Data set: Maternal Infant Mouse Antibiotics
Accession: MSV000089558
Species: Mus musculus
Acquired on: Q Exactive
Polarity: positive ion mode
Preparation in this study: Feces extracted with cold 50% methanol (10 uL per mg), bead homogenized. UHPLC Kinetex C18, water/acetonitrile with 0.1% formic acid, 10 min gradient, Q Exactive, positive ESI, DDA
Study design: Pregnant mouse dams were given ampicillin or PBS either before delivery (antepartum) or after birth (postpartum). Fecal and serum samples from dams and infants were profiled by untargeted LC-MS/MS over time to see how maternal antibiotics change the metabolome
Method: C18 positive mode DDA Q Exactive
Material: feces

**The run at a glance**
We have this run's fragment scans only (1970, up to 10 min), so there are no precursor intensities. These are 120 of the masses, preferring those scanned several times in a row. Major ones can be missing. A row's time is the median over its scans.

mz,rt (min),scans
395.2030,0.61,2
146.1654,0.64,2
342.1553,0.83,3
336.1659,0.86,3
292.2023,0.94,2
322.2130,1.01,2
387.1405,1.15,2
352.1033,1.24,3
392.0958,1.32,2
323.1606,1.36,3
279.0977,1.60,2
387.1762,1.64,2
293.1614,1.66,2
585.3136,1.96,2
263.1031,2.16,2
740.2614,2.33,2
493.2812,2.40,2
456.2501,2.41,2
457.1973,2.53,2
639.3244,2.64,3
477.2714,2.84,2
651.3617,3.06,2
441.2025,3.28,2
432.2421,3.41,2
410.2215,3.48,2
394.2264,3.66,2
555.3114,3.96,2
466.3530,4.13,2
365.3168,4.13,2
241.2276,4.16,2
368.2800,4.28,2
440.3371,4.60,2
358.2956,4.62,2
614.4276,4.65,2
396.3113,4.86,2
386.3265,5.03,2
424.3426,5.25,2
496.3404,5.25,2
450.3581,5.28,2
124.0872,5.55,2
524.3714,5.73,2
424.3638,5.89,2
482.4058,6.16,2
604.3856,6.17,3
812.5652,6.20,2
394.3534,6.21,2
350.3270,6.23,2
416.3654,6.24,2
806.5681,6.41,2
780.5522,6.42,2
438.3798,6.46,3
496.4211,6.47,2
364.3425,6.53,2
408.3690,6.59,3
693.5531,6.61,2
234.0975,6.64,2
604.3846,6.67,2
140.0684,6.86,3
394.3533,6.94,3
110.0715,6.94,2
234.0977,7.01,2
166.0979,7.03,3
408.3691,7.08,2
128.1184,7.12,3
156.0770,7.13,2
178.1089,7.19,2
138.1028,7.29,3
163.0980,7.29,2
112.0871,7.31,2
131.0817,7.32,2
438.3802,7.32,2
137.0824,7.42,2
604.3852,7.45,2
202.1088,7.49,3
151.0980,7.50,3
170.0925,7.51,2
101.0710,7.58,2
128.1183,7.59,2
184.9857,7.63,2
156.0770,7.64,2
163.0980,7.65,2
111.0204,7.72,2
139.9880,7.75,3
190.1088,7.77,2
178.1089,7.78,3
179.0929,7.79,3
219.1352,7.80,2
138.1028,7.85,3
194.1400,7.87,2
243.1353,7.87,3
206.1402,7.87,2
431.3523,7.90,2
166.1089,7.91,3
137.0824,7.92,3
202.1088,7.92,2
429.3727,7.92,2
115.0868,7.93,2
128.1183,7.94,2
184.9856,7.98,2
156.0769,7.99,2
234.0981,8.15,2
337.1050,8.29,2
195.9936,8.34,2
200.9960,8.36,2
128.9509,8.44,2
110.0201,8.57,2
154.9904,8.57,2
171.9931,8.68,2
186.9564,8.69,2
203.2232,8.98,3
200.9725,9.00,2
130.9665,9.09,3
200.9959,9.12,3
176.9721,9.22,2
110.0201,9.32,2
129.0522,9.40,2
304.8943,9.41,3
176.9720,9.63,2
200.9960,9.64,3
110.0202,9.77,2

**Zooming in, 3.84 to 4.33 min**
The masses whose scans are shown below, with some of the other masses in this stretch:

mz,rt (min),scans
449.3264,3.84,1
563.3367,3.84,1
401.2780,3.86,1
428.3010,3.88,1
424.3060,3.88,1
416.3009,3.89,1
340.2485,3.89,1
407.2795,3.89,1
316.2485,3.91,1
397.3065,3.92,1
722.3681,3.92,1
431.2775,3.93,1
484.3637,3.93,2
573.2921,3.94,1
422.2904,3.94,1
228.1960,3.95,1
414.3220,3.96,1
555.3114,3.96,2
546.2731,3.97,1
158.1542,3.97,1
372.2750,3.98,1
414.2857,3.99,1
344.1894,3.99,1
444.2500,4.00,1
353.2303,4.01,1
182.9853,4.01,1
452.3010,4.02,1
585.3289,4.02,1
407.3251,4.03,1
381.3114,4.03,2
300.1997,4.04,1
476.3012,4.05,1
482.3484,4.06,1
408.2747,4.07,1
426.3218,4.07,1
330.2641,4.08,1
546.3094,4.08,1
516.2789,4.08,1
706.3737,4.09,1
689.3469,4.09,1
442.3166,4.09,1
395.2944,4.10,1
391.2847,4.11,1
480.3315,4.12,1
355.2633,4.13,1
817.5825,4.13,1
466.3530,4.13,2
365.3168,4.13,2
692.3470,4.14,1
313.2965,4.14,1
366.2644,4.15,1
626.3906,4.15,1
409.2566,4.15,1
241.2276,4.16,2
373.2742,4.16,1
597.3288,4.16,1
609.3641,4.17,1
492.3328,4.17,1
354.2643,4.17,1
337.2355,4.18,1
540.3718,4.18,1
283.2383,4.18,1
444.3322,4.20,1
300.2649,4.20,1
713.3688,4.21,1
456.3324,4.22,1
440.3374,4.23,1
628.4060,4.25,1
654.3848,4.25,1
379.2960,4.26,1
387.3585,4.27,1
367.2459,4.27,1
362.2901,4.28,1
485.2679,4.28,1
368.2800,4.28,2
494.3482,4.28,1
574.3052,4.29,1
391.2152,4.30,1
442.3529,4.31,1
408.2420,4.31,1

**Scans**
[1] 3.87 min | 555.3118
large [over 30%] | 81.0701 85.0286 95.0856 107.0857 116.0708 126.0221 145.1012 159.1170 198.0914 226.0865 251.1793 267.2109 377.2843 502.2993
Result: By mass alone: 159.1170 C12H15+, 145.1012 C11H13+, 116.0708 C5H10NO2+, 107.0857 C8H11+, 95.0856 C7H11+, 85.0286 C4H5O2+, 81.0701 C6H9+.

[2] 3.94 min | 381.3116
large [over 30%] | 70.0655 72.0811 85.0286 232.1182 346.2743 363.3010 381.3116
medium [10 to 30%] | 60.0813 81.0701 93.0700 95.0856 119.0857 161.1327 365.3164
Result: The ion is C22H41N2O3+.
Peaks: 60.0813 C3H10N+; 70.0655 C4H8N+; 72.0811 C4H10N+; 81.0701 C6H9+; 85.0286 C4H5O2+; 93.0700 C7H9+; 95.0856 C7H11+; 119.0857 C9H11+; 161.1327 C12H17+; 346.2743 C22H36NO2+; 363.3010 C22H39N2O2+; 381.3116 C22H41N2O3+ (precursor)

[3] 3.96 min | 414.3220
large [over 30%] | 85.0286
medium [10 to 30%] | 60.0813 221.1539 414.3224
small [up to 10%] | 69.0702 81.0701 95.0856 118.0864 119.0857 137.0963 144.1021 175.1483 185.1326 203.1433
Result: [M+H]+ of CAR 16:1;O, C23H43NO5 (rule-based lipid annotation).
Peaks: 60.0813 C3H10N+; 69.0702 C5H9+; 81.0701 C6H9+; 85.0286 C4H5O2+; 95.0856 C7H11+; 118.0864 C5H12NO2+; 119.0857 C9H11+; 137.0963 C9H13O+; 144.1021 C7H14NO2+; 175.1483 C13H19+; 185.1326 C14H17+; 203.1433 C14H19O+; 221.1539 C14H21O2+; 414.3224 C23H44NO5+ (precursor)

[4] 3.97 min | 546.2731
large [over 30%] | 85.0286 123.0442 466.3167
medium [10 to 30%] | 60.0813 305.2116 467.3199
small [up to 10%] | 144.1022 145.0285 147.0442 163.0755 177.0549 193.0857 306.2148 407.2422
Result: Likely formula C26H43NO9S ([M+H]+, ion C26H44NO9S+).
Possible structures for C26H43NO9S [M+H]+ (probability): C[N+](C)(C)CC(CC(=O)[O-])OC(=O)CCCCCCCCCCCCc1cc(O)cc(OS(=O)(=O)O)c1 (in silico), p=0.22; other, p=0.78
Peaks: 60.0813 C3H10N+; 85.0286 C4H5O2+; 123.0442 C7H7O2+; 144.1022 C7H14NO2+; 145.0285 C9H5O2+; 147.0442 C9H7O2+; 163.0755 C10H11O2+; 177.0549 C10H9O3+; 193.0857 C11H13O3+; 305.2116 C19H29O3+; 407.2422 C23H35O6+; 466.3167 C26H44NO6+

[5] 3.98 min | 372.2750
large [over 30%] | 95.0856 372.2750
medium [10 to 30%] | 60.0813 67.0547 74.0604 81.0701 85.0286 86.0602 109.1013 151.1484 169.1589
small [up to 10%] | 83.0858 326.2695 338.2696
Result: Likely formula C20H37NO5 ([M+H]+, ion C20H38NO5+).
Peaks: 60.0813 C3H10N+; 67.0547 C5H7+; 74.0604 C3H8NO+; 81.0701 C6H9+; 83.0858 C6H11+; 85.0286 C4H5O2+; 86.0602 C4H8NO+; 95.0856 C7H11+; 109.1013 C8H13+; 151.1484 C11H19+; 169.1589 C11H21O+; 326.2695 C19H36NO3+; 372.2750 C20H38NO5+ (precursor)

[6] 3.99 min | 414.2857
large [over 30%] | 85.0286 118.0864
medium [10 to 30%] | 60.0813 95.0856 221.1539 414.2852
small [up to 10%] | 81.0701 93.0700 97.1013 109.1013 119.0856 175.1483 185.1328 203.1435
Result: Fragments are those of a acylcarnitine. Mass fits CAR 15:2;O2, C22H39NO6, as [M+H]+.
Peaks: 60.0813 C3H10N+; 81.0701 C6H9+; 85.0286 C4H5O2+; 93.0700 C7H9+; 95.0856 C7H11+; 97.1013 C7H13+; 109.1013 C8H13+; 118.0864 C5H12NO2+; 119.0856 C9H11+; 175.1483 C13H19+; 185.1328 C14H17+; 203.1435 C14H19O+; 221.1539 C14H21O2+; 414.2852 C22H40NO6+ (precursor)

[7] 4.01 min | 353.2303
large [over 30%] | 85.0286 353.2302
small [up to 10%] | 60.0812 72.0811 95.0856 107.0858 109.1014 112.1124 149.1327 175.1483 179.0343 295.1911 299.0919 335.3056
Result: Likely formula C18H34O5 ([M+Na]+, ion C18H34NaO5+). This scan alone may not settle the call.
Peaks: 85.0286 C4H5O2+; 95.0856 C7H11+; 107.0858 C8H11+; 109.1014 C8H13+; 149.1327 C11H17+; 175.1483 C13H19+; 353.2302 C18H34NaO5+ (precursor)

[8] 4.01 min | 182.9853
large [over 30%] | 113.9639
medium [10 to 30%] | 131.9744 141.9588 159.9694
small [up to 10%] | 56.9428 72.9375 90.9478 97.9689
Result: Likely inorganic or metal-containing ion.

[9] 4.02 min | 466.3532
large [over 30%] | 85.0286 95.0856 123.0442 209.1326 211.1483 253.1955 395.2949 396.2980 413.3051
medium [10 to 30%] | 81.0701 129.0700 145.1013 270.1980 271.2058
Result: acylcarnitine; CAR 20:3;O; C27H47NO5; [M+H]+. Only the carbons, unsaturation and extra oxygens of the chain are known.
Peaks: 81.0701 C6H9+; 85.0286 C4H5O2+; 95.0856 C7H11+; 123.0442 C7H7O2+; 129.0700 C10H9+; 145.1013 C11H13+; 209.1326 C16H17+; 211.1483 C16H19+; 253.1955 C19H25+; 395.2949 C27H39O2+; 413.3051 C27H41O3+

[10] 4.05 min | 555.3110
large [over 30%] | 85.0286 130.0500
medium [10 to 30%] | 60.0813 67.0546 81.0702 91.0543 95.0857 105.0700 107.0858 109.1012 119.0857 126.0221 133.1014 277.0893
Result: By mass alone: 133.1014 C10H13+, 130.0500 C5H8NO3+, 119.0857 C9H11+, 109.1012 C8H13+, 107.0858 C8H11+, 105.0700 C8H9+, 95.0857 C7H11+, 91.0543 C7H7+, 85.0286 C4H5O2+, 81.0702 C6H9+, 67.0546 C5H7+, 60.0813 C3H10N+. Commonly read as 85.0286 (the acylcarnitine marker), though other structures fit. Ranked ion formulas (unconfirmed): C28H47N2O7S+ 0.48.

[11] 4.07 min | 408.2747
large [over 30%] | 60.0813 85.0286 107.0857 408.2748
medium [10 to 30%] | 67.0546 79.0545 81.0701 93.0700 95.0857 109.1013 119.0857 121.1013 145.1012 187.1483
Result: Fragments are those of a acylcarnitine. Mass fits CAR 16:4;O, C23H37NO5, as [M+H]+. The places of the oxygens and of any double bond are not determined.
Peaks: 60.0813 C3H10N+; 67.0546 C5H7+; 79.0545 C6H7+; 81.0701 C6H9+; 85.0286 C4H5O2+; 93.0700 C7H9+; 95.0857 C7H11+; 107.0857 C8H11+; 109.1013 C8H13+; 119.0857 C9H11+; 121.1013 C9H13+; 145.1012 C11H13+; 187.1483 C14H19+; 408.2748 C23H38NO5+ (precursor)

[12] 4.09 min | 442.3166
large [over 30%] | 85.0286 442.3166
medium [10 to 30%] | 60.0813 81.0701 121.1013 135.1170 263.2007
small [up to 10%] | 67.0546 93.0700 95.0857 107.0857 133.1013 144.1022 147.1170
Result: CAR 17:2;O2, C24H43NO6, [M+H]+; acylcarnitine by its class-specific fragments. Only the carbons, unsaturation and extra oxygens of the chain are known.
Peaks: 60.0813 C3H10N+; 67.0546 C5H7+; 81.0701 C6H9+; 85.0286 C4H5O2+; 93.0700 C7H9+; 95.0857 C7H11+; 107.0857 C8H11+; 121.1013 C9H13+; 133.1013 C10H13+; 135.1170 C10H15+; 144.1022 C7H14NO2+; 147.1170 C11H15+; 263.2007 C17H27O2+; 442.3166 C24H44NO6+ (precursor)

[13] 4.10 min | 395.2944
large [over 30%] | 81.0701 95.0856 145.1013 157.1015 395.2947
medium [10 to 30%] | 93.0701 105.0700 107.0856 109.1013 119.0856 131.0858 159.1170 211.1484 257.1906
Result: The ion is C27H39O2+. Likely class: Steroids and steroid derivatives. Possibly formed in the source.
Peaks: 81.0701 C6H9+; 93.0701 C7H9+; 95.0856 C7H11+; 105.0700 C8H9+; 107.0856 C8H11+; 109.1013 C8H13+; 119.0856 C9H11+; 131.0858 C10H11+; 145.1013 C11H13+; 157.1015 C12H13+; 159.1170 C12H15+; 211.1484 C16H19+; 257.1906 C18H25O+; 395.2947 C27H39O2+ (precursor)

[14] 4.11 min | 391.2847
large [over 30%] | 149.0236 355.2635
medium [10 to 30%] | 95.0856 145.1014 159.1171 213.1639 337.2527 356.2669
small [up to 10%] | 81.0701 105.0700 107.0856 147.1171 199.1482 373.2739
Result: The ion is C24H39O4+. Likely class: Steroids and steroid derivatives.
Peaks: 81.0701 C6H9+; 95.0856 C7H11+; 105.0700 C8H9+; 107.0856 C8H11+; 145.1014 C11H13+; 147.1171 C11H15+; 149.0236 C8H5O3+; 159.1171 C12H15+; 199.1482 C15H19+; 213.1639 C16H21+; 337.2527 C24H33O+; 355.2635 C24H35O2+; 373.2739 C24H37O3+

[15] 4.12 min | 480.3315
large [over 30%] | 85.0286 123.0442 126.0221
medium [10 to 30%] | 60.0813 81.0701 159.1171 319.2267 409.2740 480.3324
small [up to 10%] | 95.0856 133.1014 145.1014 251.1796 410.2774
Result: [M+H]+ of CAR 20:4;O2, C27H45NO6 (rule-based lipid annotation). Only the carbons, unsaturation and extra oxygens of the chain are known.
Peaks: 60.0813 C3H10N+; 81.0701 C6H9+; 85.0286 C4H5O2+; 95.0856 C7H11+; 123.0442 C7H7O2+; 133.1014 C10H13+; 145.1014 C11H13+; 159.1171 C12H15+; 251.1796 C19H23+; 319.2267 C20H31O3+; 409.2740 C27H37O3+; 480.3324 C27H46NO6+ (precursor)

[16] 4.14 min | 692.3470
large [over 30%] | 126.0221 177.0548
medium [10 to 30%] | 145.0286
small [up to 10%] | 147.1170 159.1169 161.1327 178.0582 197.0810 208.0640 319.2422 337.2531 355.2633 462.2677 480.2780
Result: Likely formula C36H53NO10S ([M+H]+, ion C36H54NO10S+). Likely class: Steroids and steroid derivatives.
Peaks: 126.0221 C2H8NO3S+; 145.0286 C9H5O2+; 159.1169 C12H15+; 177.0548 C10H9O3+; 197.0810 C10H13O4+; 319.2422 C24H31+; 337.2531 C24H33O+; 355.2633 C24H35O2+

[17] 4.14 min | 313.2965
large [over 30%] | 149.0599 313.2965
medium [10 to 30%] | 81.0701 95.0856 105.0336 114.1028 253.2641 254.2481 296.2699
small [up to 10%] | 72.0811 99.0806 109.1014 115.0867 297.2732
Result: Ion formula probably C17H37N4O+.
Peaks: 72.0811 C4H10N+; 81.0701 C6H9+; 95.0856 C7H11+; 99.0806 C6H11O+; 105.0336 C7H5O+; 109.1014 C8H13+; 114.1028 C5H12N3+; 115.0867 C5H11N2O+; 253.2641 C16H33N2+; 254.2481 C16H32NO+; 296.2699 C17H34N3O+; 313.2965 C17H37N4O+ (precursor)

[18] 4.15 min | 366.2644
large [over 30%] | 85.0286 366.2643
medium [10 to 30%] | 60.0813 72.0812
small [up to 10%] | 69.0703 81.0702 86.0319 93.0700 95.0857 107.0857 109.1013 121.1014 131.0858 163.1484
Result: The ion is C21H36NO4+. Likely class: Fatty Acyls.
Peaks: 60.0813 C3H10N+; 69.0703 C5H9+; 72.0812 C4H10N+; 81.0702 C6H9+; 85.0286 C4H5O2+; 93.0700 C7H9+; 95.0857 C7H11+; 107.0857 C8H11+; 109.1013 C8H13+; 121.1014 C9H13+; 131.0858 C10H11+; 163.1484 C12H19+; 366.2643 C21H36NO4+ (precursor)

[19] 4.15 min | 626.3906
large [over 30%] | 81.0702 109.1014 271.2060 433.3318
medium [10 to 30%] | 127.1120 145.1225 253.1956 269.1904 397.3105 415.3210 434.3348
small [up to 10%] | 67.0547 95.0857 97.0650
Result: Likely formula C33H52O10 ([M+NH4]+, ion C33H56NO10+). Likely class: Steroids and steroid derivatives.
Peaks: 67.0547 C5H7+; 81.0702 C6H9+; 95.0857 C7H11+; 97.0650 C6H9O+; 109.1014 C8H13+; 127.1120 C8H15O+; 145.1225 C8H17O2+; 253.1956 C19H25+; 269.1904 C19H25O+; 271.2060 C19H27O+; 397.3105 C27H41O2+; 415.3210 C27H43O3+; 433.3318 C27H45O4+

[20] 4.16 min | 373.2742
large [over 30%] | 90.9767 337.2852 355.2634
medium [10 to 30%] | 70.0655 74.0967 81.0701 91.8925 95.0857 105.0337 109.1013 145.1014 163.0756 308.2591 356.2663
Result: Losses from the precursor: H2O to 355.2634. By mass alone: 145.1014 C11H13+, 109.1013 C8H13+, 95.0857 C7H11+, 81.0701 C6H9+, 74.0967 C4H12N+, 70.0655 C4H8N+. Commonly read as 70.0655 (proline immonium), though other structures fit.

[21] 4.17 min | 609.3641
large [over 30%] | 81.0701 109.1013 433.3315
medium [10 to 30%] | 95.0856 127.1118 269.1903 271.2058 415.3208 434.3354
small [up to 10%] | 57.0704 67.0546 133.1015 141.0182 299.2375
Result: Comes out with scan 19, and the two masses fit one molecule, C33H52O10, as [M+NH4]+ there and [M+H]+ here. The ion is then C33H53O10+.
Peaks: 57.0704 C4H9+; 67.0546 C5H7+; 81.0701 C6H9+; 95.0856 C7H11+; 109.1013 C8H13+; 127.1118 C8H15O+; 133.1015 C10H13+; 141.0182 C6H5O4+; 269.1903 C19H25O+; 271.2058 C19H27O+; 299.2375 C21H31O+; 415.3208 C27H43O3+; 433.3315 C27H45O4+

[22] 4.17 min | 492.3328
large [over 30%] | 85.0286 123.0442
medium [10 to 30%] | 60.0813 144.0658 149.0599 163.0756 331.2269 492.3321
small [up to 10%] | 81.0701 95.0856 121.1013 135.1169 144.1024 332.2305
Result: Likely formula C28H45NO6 ([M+H]+, ion C28H46NO6+). Likely class: Fatty Acyls.
Possible structures for C28H45NO6 [M+H]+ (probability): C[N+](C)(C)CC(CC(=O)[O-])OC(=O)CCCCCC=CCCCCCCCc1cc(O)cc(O)c1 (in silico), p=0.18; other, p=0.82
Peaks: 60.0813 C3H10N+; 81.0701 C6H9+; 85.0286 C4H5O2+; 95.0856 C7H11+; 121.1013 C9H13+; 123.0442 C7H7O2+; 135.1169 C10H15+; 144.0658 C6H10NO3+; 144.1024 C7H14NO2+; 149.0599 C9H9O2+; 163.0756 C10H11O2+; 331.2269 C21H31O3+; 492.3321 C28H46NO6+ (precursor)

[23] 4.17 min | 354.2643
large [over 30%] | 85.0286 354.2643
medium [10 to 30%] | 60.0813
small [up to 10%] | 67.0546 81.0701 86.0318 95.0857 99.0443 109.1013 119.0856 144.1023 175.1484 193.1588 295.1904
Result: [M+H]+ of CAR 13:2, C20H35NO4 (rule-based lipid annotation). Double-bond position and branching are not determined.
Peaks: 60.0813 C3H10N+; 67.0546 C5H7+; 81.0701 C6H9+; 85.0286 C4H5O2+; 95.0857 C7H11+; 99.0443 C5H7O2+; 109.1013 C8H13+; 119.0856 C9H11+; 144.1023 C7H14NO2+; 175.1484 C13H19+; 295.1904 C17H27O4+; 354.2643 C20H36NO4+ (precursor)

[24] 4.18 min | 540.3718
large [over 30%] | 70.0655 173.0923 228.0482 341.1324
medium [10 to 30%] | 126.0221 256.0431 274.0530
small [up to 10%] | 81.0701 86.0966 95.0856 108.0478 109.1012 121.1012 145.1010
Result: By mass alone: 173.0923 C7H13N2O3+, 121.1012 C9H13+, 109.1012 C8H13+, 95.0856 C7H11+, 86.0966 C5H12N+, 81.0701 C6H9+, 70.0655 C4H8N+. Commonly read as 70.0655 (proline immonium), though other structures fit.

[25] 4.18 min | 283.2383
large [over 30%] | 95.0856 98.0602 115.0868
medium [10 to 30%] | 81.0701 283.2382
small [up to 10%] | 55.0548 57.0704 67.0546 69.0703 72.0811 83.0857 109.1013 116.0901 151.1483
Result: Ion formula probably C16H31N2O2+.
Peaks: 55.0548 C4H7+; 69.0703 C5H9+; 72.0811 C4H10N+; 81.0701 C6H9+; 83.0857 C6H11+; 95.0856 C7H11+; 98.0602 C5H8NO+; 109.1013 C8H13+; 115.0868 C5H11N2O+; 283.2382 C16H31N2O2+ (precursor)

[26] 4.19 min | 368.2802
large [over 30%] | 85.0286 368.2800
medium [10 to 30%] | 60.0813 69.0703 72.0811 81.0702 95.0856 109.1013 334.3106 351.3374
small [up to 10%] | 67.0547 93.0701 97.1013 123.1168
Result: acylcarnitine; CAR 14:2; C21H37NO4; [M+H]+.
Peaks: 60.0813 C3H10N+; 67.0547 C5H7+; 69.0703 C5H9+; 72.0811 C4H10N+; 81.0702 C6H9+; 85.0286 C4H5O2+; 93.0701 C7H9+; 95.0856 C7H11+; 97.1013 C7H13+; 109.1013 C8H13+; 123.1168 C9H15+; 368.2800 C21H38NO4+ (precursor)

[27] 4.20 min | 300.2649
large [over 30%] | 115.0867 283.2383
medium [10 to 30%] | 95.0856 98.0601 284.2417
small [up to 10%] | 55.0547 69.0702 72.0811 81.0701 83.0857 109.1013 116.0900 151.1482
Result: Likely formula C16H33N3O2 ([M+H]+, ion C16H34N3O2+).
Possible structures for C16H33N3O2 [M+H]+ (probability): N-(1,5-diamino-1-oxopentan-2-yl)undecanamide, CCCCCCCCCCC(=O)NC(CCCN)C(N)=O, p=0.33; other, p=0.67
Peaks: 81.0701 C6H9+; 95.0856 C7H11+; 98.0601 C5H8NO+; 109.1013 C8H13+; 115.0867 C5H11N2O+; 283.2383 C16H31N2O2+

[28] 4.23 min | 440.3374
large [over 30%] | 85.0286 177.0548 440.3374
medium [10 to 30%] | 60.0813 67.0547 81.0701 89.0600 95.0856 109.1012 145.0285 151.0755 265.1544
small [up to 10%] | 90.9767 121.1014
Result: acylcarnitine; CAR 18:2;O; C25H45NO5; [M+H]+. The places of the oxygens and of any double bond are not determined.
Peaks: 60.0813 C3H10N+; 67.0547 C5H7+; 81.0701 C6H9+; 85.0286 C4H5O2+; 95.0856 C7H11+; 109.1012 C8H13+; 121.1014 C9H13+; 145.0285 C9H5O2+; 151.0755 C9H11O2+; 177.0548 C10H9O3+; 440.3374 C25H46NO5+ (precursor)

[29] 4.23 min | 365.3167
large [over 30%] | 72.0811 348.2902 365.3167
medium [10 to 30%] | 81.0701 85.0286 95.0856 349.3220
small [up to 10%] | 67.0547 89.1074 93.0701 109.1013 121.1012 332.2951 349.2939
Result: Tentatively the lipid FA 18:3;O amide of putrescine (C22H40N2O2, [M+H]+).
Peaks: 67.0547 C5H7+; 72.0811 C4H10N+; 81.0701 C6H9+; 85.0286 C4H5O2+; 89.1074 C4H13N2+; 93.0701 C7H9+; 95.0856 C7H11+; 109.1013 C8H13+; 121.1012 C9H13+; 348.2902 C22H38NO2+; 365.3167 C22H41N2O2+ (precursor)

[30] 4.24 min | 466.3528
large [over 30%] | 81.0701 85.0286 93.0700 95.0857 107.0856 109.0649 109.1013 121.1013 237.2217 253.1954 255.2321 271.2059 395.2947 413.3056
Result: acylcarnitine; CAR 20:3;O; C27H47NO5; [M+H]+.
Peaks: 81.0701 C6H9+; 85.0286 C4H5O2+; 93.0700 C7H9+; 95.0857 C7H11+; 107.0856 C8H11+; 109.0649 C7H9O+; 109.1013 C8H13+; 121.1013 C9H13+; 237.2217 C16H29O+; 253.1954 C19H25+; 255.2321 C16H31O2+; 395.2947 C27H39O2+; 413.3056 C27H41O3+

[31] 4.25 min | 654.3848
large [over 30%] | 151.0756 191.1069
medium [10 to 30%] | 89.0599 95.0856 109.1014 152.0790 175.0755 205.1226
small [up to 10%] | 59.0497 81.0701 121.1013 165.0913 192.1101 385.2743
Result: Ranked ion formulas (unconfirmed): C34H56NO11+ 0.55. The first would be C34H52O11 as [M+NH4]+. Under C34H56NO11+: fragments: 385.2743 C25H37O3+, 205.1226 C13H17O2+, 191.1069 C12H15O2+, 175.0755 C11H11O2+, 165.0913 C10H13O2+, 151.0756 C9H11O2+, 121.1013 C9H13+, 109.1014 C8H13+, 95.0856 C7H11+, 89.0599 C4H9O2+, 81.0701 C6H9+, 59.0497 C3H7O+.

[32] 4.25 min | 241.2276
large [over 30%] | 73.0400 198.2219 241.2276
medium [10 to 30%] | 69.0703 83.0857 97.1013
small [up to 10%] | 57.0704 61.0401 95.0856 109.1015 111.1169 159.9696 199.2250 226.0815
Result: Likely formula C14H28N2O ([M+H]+, ion C14H29N2O+).
Possible structures for C14H28N2O [M+H]+ (probability): 5,5-dipentyl-1,3-diazinan-2-one, CCCCCC1(CCCCC)CNC(=O)NC1, p=0.08; 4-undecylimidazolidin-2-one, CCCCCCCCCCCC1CNC(=O)N1, p=0.08; other, p=0.84
Peaks: 57.0704 C4H9+; 69.0703 C5H9+; 73.0400 C2H5N2O+; 83.0857 C6H11+; 95.0856 C7H11+; 97.1013 C7H13+; 109.1015 C8H13+; 111.1169 C8H15+; 198.2219 C13H28N+; 241.2276 C14H29N2O+ (precursor)

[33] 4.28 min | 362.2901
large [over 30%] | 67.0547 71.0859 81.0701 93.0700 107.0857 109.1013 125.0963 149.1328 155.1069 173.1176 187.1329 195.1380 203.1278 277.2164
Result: The ion is C19H40NO5+. Likely class: Fatty Acyls.
Peaks: 67.0547 C5H7+; 71.0859 C5H11+; 81.0701 C6H9+; 93.0700 C7H9+; 107.0857 C8H11+; 109.1013 C8H13+; 125.0963 C8H13O+; 149.1328 C11H17+; 155.1069 C9H15O2+; 173.1176 C9H17O3+; 187.1329 C10H19O3+; 195.1380 C12H19O2+; 203.1278 C10H19O4+; 277.2164 C18H29O2+

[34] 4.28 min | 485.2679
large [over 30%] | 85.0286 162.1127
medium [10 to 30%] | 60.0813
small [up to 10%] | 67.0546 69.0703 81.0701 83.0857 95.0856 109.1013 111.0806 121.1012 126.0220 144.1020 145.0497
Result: By mass alone: 162.1127 C7H16NO3+, 145.0497 C6H9O4+, 111.0806 C7H11O+, 109.1013 C8H13+, 95.0856 C7H11+, 85.0286 C4H5O2+, 81.0701 C6H9+, 67.0546 C5H7+, 60.0813 C3H10N+. Commonly read as 85.0286 (the acylcarnitine marker), though other structures fit.

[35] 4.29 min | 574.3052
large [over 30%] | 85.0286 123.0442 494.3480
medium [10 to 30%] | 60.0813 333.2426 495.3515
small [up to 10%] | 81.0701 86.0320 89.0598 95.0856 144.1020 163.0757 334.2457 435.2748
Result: Likely formula C28H47NO9S ([M+H]+, ion C28H48NO9S+).
Possible structures for C28H47NO9S [M+H]+ (probability): C[N+](C)(C)CC(CC(=O)[O-])OC(=O)CCCCCCCCCCCCCCc1cc(O)cc(OS(=O)(=O)O)c1 (in silico), p=0.22; other, p=0.78
Peaks: 60.0813 C3H10N+; 81.0701 C6H9+; 85.0286 C4H5O2+; 123.0442 C7H7O2+; 144.1020 C7H14NO2+; 163.0757 C10H11O2+; 333.2426 C21H33O3+; 435.2748 C25H39O6+; 494.3480 C28H48NO6+

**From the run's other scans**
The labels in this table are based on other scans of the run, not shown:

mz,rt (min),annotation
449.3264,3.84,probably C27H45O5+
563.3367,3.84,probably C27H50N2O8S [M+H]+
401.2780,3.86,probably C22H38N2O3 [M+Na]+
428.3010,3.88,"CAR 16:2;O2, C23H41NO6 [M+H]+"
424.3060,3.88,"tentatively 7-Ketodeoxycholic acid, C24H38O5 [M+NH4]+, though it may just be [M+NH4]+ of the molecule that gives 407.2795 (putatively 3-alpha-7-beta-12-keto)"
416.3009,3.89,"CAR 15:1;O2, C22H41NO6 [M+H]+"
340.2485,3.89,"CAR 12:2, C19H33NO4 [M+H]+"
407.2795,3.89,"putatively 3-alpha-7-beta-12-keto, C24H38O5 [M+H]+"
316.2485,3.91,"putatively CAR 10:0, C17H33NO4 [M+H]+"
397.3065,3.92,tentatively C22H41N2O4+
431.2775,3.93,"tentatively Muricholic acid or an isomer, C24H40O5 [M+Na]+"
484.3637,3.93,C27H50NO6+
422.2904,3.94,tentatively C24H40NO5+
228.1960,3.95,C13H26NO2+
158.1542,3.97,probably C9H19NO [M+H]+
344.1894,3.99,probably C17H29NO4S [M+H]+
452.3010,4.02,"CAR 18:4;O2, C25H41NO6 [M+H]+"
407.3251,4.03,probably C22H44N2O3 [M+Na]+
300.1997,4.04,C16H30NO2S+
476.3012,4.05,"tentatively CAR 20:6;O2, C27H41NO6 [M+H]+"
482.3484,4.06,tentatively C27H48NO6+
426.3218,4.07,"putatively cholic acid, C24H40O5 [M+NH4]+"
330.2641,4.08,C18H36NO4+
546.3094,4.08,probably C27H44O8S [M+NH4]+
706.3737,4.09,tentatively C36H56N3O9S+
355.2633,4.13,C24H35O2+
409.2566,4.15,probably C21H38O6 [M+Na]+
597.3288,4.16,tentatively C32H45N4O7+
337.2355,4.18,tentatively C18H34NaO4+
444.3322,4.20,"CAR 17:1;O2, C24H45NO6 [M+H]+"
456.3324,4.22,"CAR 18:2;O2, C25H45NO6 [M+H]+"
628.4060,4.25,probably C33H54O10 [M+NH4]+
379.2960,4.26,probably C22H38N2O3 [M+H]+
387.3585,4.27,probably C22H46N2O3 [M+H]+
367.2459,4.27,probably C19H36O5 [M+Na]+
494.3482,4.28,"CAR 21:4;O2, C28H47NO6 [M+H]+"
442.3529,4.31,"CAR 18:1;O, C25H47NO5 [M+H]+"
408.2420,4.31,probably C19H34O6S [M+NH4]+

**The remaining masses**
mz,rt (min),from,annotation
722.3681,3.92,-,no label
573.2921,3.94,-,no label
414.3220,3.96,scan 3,"CAR 16:1;O, C23H43NO5 [M+H]+"
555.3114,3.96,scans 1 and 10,no label
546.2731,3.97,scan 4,probably C26H43NO9S [M+H]+
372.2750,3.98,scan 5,probably C20H37NO5 [M+H]+
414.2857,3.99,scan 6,"CAR 15:2;O2, C22H39NO6 [M+H]+"
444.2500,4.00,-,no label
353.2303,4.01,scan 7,probably C18H34O5 [M+Na]+
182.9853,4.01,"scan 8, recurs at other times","probably an inorganic or metal-containing ion (perhaps background, or a peak's tail)"
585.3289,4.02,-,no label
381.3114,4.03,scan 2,C22H41N2O3+
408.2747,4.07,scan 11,"CAR 16:4;O, C23H37NO5 [M+H]+"
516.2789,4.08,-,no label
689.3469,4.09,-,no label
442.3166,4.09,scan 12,"CAR 17:2;O2, C24H43NO6 [M+H]+"
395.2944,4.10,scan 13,C27H39O2+
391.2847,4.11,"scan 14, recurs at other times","C24H39O4+ (perhaps background, or a peak's tail)"
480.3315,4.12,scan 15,"CAR 20:4;O2, C27H45NO6 [M+H]+"
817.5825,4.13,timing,probably [2M+H]+ of the molecule that gives 426.3218 (putatively cholic acid)
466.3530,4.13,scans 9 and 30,"CAR 20:3;O, C27H47NO5 [M+H]+"
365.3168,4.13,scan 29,"tentatively FA 18:3;O amide of putrescine, C22H40N2O2 [M+H]+"
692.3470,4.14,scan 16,probably C36H53NO10S [M+H]+
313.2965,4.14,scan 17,tentatively C17H37N4O+
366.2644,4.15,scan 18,C21H36NO4+
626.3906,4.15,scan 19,probably C33H52O10 [M+NH4]+
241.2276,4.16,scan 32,probably C14H28N2O [M+H]+
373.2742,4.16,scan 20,no label
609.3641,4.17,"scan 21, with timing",probably [M+H]+ of the molecule that gives 626.3906 (C33H52O10)
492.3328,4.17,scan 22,probably C28H45NO6 [M+H]+
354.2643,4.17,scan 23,"CAR 13:2, C20H35NO4 [M+H]+"
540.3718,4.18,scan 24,no label
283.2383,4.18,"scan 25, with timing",probably [M+H-NH3]+ of the molecule that gives 300.2649 (C16H33N3O2)
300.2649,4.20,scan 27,probably C16H33N3O2 [M+H]+
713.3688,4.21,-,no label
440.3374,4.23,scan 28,"CAR 18:2;O, C25H45NO5 [M+H]+"
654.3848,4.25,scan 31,no label
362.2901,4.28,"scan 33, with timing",probably [M+NH4]+ of the molecule that gives 367.2459 (C19H36O5)
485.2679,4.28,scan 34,no label
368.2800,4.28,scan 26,"CAR 14:2, C21H37NO4 [M+H]+"
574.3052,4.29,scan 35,probably C28H47NO9S [M+H]+
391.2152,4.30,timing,probably [M+H]+ of the molecule that gives 408.2420 (C19H34O6S)

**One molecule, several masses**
- At 4.07 min, 2 masses probably come from one molecule, putatively cholic acid (C24H40O5): 426.3218 [M+NH4]+ and 817.5825 [2M+H]+.
- At 4.15 min, 2 masses probably come from one molecule, C33H52O10: 626.3906 [M+NH4]+ and 609.3641 [M+H]+.
- At 4.20 min, 2 masses probably come from one molecule, C16H33N3O2: 300.2649 [M+H]+ and 283.2383 [M+H-NH3]+.
- At 4.27 min, 2 masses probably come from one molecule, C19H36O5: 367.2459 [M+Na]+ and 362.2901 [M+NH4]+.
- At 4.31 min, 2 masses probably come from one molecule, C19H34O6S: 408.2420 [M+NH4]+ and 391.2152 [M+H]+.